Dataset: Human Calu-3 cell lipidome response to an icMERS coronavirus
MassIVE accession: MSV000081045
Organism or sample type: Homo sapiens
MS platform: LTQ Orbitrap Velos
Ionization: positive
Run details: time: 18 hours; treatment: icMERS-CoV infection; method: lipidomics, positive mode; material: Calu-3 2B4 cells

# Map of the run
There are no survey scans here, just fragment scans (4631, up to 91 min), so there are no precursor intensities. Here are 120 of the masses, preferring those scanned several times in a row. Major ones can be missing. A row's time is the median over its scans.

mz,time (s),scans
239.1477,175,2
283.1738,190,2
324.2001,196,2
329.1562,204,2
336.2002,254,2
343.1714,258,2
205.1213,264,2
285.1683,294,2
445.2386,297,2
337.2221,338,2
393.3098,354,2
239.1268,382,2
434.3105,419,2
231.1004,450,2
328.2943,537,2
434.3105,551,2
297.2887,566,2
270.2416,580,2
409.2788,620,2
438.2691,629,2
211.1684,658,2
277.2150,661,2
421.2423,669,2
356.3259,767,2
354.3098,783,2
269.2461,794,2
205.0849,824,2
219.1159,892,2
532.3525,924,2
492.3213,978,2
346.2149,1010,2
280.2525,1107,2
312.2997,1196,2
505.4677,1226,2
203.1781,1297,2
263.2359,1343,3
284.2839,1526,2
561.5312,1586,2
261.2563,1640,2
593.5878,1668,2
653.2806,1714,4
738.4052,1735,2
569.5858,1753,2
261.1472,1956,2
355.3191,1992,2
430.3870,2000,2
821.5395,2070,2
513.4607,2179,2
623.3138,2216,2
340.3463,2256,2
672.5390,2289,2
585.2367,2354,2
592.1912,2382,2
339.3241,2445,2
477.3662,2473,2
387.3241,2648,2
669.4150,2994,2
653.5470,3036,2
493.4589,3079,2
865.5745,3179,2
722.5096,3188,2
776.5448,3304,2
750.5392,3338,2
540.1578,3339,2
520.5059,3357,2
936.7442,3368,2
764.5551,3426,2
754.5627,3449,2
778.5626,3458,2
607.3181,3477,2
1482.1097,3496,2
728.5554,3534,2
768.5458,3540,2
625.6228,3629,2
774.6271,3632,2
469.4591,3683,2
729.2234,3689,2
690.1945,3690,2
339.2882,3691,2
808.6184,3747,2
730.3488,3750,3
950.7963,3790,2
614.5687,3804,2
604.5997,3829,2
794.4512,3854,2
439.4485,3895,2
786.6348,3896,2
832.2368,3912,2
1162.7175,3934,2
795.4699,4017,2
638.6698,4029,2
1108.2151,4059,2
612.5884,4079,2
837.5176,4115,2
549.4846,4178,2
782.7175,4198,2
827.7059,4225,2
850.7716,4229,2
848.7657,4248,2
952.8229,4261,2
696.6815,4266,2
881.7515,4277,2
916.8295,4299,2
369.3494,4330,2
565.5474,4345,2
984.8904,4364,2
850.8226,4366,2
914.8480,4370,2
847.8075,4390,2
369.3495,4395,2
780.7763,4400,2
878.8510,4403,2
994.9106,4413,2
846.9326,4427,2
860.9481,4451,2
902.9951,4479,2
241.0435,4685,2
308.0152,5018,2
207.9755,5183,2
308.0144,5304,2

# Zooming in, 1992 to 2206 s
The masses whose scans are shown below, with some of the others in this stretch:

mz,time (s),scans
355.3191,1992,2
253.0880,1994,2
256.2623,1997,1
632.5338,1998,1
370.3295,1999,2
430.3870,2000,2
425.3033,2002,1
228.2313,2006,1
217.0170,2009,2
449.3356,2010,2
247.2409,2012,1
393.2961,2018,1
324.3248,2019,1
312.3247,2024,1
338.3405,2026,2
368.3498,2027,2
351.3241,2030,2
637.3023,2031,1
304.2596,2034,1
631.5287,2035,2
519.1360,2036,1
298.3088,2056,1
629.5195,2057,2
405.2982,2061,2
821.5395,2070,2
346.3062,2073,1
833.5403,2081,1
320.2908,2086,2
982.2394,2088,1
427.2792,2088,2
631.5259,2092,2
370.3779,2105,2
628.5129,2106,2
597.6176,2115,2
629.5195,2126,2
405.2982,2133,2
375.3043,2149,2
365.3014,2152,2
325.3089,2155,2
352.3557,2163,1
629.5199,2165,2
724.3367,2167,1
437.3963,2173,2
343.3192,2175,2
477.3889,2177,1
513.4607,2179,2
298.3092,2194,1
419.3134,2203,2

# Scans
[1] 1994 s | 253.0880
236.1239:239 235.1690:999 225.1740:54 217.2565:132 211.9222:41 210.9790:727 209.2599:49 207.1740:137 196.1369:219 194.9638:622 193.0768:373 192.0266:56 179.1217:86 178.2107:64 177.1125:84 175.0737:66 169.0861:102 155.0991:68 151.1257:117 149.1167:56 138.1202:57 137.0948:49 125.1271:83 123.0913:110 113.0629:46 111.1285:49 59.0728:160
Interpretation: Small ions: 169.0861 C9H13O3+.

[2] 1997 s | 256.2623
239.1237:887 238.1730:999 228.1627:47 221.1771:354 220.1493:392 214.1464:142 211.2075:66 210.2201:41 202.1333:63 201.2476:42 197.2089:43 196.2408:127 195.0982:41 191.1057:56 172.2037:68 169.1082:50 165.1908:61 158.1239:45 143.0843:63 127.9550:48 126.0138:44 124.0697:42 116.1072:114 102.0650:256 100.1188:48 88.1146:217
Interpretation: Tentative composition C16H34NO+. Some main peaks are unassigned, so the spectrum may be mixed.

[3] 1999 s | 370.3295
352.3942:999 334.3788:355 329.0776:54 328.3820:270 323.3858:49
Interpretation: The ion is C22H44NO3+. A better scan would help confirm this. Some main peaks are unassigned, so the spectrum may be mixed.

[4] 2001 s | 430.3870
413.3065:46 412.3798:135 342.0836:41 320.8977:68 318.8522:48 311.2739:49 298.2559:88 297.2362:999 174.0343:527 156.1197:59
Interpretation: The ion is C25H52NO4+. A better scan would help confirm this.

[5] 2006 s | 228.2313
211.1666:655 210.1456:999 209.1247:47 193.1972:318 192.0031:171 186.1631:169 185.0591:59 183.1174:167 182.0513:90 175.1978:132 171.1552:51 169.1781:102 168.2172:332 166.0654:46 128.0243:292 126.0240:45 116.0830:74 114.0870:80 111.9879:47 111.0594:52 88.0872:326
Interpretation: Tentative composition C14H30NO+. A better scan would help confirm this. Some main peaks are unassigned, so the spectrum may be mixed.

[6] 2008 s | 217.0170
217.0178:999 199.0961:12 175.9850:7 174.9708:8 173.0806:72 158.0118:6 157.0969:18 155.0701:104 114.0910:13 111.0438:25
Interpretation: Small ions: 111.0438 C6H7O2+.

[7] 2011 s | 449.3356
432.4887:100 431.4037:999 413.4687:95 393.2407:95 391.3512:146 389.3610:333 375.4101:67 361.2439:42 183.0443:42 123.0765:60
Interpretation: Tentative composition C26H45N2O4+. A better scan would help confirm this. Some main peaks are unassigned, so the spectrum may be mixed.

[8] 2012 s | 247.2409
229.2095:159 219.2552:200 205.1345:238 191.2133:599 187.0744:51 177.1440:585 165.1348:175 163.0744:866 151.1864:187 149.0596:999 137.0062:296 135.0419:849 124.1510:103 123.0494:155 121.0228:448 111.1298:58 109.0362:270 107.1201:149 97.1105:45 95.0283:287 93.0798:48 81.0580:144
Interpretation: The ion is C18H31+. A better scan would help confirm this. Some main peaks are unassigned, so the spectrum may be mixed.

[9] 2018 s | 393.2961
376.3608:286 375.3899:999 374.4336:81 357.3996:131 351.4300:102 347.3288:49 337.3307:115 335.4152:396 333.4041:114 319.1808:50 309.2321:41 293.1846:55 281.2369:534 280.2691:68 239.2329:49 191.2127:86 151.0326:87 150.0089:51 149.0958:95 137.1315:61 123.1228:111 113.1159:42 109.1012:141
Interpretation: The ion is C22H42NaO4+. Another ion of the same compound would help confirm this.

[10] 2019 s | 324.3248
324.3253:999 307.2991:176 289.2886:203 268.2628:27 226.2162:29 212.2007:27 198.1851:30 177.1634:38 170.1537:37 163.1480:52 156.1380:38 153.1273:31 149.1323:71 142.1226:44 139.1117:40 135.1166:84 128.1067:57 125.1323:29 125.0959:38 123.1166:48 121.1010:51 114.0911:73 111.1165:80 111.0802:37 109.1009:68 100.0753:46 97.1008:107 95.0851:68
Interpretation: Likely formula C21H41NO ([M+H]+, ion C21H42NO+). Estimated probability 0.94.
Peaks:
  324.3253 C21H42NO+ (precursor)
  307.2991 C21H39O+ (loss of NH3)
  289.2886 C21H37+ (loss of H2O + NH3)
  268.2628 C17H34NO+ (loss of C4H8)
  226.2162 C14H28NO+ (loss of C7H14)
  212.2007 C13H26NO+
  198.1851 C12H24NO+
  177.1634 C13H21+
  170.1537 C10H20NO+
  163.1480 C12H19+
  156.1380 C9H18NO+
  153.1273 C10H17O+
  149.1323 C11H17+
  142.1226 C8H16NO+
  139.1117 C9H15O+
  135.1166 C10H15+
  128.1067 C7H14NO+
  125.1323 C9H17+
  125.0959 C8H13O+
  123.1166 C9H15+
  121.1010 C9H13+
  114.0911 C6H12NO+
  111.1165 C8H15+
  111.0802 C7H11O+
  109.1009 C8H13+
  100.0753 C5H10NO+
  97.1008 C7H13+
  95.0851 C7H11+

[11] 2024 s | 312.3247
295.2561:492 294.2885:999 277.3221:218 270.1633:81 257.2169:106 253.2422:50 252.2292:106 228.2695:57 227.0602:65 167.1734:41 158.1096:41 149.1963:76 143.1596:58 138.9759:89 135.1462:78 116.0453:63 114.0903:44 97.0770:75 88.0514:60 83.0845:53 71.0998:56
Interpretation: The ion is C20H42NO+. A better scan would help confirm this.

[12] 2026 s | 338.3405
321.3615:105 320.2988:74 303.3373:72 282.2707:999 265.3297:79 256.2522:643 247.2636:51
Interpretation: The ion is C22H44NO+. A better scan would help confirm this. Some main peaks are unassigned, so the spectrum may be mixed.

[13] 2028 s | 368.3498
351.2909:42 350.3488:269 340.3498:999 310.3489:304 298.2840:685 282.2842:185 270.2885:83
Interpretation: The ion is C23H46NO2+. A better scan would help confirm this.

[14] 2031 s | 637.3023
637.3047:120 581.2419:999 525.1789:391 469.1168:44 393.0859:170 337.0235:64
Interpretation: Neutral losses: C4H8 to 581.2419. Candidate ion formulas, none certain: C29H49O15+ 0.82. The first would be C29H48O15 as [M+H]+. If C29H49O15+: assigned product ions: 581.2419 C25H41O15+, 525.1789 C21H33O15+, 469.1168 C17H25O15+, 393.0859 C11H21O15+.

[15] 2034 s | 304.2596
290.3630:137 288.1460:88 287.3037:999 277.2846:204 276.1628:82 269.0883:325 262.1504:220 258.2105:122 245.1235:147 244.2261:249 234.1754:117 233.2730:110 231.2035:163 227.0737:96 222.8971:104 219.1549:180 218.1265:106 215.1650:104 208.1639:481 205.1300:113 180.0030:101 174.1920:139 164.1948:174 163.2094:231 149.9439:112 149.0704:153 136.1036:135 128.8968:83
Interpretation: The ion is C18H35NNaO+. Another ion of the same compound would help confirm this. Some main peaks are unassigned, so the spectrum may be mixed.

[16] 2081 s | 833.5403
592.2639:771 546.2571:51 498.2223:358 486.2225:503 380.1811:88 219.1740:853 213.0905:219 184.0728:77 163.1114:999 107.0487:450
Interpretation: Small ions: 163.1114 C11H15O+, 107.0487 C7H7O+.

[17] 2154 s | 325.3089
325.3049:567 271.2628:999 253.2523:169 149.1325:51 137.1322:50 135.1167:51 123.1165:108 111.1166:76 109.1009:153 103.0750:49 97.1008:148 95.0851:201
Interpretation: The ion is C21H41O2+. Estimated probability 0.94.
Ranked candidates:
  0.18 cyclobutyl heptadecanoate, CCCCCCCCCCCCCCCCC(=O)OC1CCC1 as [M+H]+
  0.03 CCCCCCCCCCCCCCCCC(=O)OC(C)C(C)O as [M+H-H2O]+
  0.79 none of these
Peaks:
  271.2628 C17H35O2+ (loss of C4H6)
  253.2523 C17H33O+ (loss of C4H8O)
  149.1325 C11H17+
  137.1322 C10H17+
  135.1167 C10H15+
  123.1165 C9H15+
  111.1166 C8H15+
  109.1009 C8H13+
  103.0750 C5H11O2+
  97.1008 C7H13+
  95.0851 C7H11+

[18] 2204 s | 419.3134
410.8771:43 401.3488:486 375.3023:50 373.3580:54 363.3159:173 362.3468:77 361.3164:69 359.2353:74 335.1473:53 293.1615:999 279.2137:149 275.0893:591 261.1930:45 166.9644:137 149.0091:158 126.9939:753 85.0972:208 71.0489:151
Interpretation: The ion is C26H43O4+. A better scan would help confirm this. Some main peaks are unassigned, so the spectrum may be mixed.

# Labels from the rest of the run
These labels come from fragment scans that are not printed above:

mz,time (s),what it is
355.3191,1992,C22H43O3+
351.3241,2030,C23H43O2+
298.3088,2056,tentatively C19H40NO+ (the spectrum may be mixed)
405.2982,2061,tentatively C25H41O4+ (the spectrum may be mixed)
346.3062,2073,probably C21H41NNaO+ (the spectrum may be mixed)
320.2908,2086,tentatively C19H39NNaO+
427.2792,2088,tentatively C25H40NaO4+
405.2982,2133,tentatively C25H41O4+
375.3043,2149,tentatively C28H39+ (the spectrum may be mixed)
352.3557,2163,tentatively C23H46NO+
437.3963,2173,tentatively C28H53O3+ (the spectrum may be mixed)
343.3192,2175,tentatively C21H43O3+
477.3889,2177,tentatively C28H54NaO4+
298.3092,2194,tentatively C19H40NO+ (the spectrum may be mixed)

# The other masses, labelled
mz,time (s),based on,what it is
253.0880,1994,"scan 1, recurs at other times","unknown (perhaps background, or a peak's tail)"
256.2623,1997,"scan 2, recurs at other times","tentatively C16H34NO+ (the spectrum may be mixed) (perhaps background, or a peak's tail)"
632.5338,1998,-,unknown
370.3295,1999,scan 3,probably C22H44NO3+ (the spectrum may be mixed)
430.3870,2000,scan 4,probably C25H52NO4+
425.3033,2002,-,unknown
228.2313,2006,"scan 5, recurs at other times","tentatively C14H30NO+ (the spectrum may be mixed) (perhaps background, or a peak's tail)"
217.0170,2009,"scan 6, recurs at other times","unknown (perhaps background, or a peak's tail)"
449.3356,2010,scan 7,tentatively C26H45N2O4+ (the spectrum may be mixed)
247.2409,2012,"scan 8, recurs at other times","probably C18H31+ (the spectrum may be mixed) (perhaps background, or a peak's tail)"
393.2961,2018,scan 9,probably C22H42NaO4+
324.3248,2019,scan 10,probably C21H41NO [M+H]+
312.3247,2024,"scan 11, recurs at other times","probably C20H42NO+ (perhaps background, or a peak's tail)"
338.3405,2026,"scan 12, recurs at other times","probably C22H44NO+ (the spectrum may be mixed) (perhaps background, or a peak's tail)"
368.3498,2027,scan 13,probably C23H46NO2+
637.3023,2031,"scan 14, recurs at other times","unknown (perhaps background, or a peak's tail)"
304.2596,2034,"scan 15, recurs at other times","probably C18H35NNaO+ (the spectrum may be mixed) (perhaps background, or a peak's tail)"
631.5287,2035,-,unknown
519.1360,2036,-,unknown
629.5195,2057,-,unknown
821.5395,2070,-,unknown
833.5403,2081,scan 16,unknown
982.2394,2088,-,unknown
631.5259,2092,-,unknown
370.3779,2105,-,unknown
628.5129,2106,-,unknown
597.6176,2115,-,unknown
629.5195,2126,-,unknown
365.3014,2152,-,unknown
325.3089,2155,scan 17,C21H41O2+
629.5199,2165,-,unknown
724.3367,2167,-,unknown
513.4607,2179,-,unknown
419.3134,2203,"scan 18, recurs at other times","probably C26H43O4+ (the spectrum may be mixed) (perhaps background, or a peak's tail)"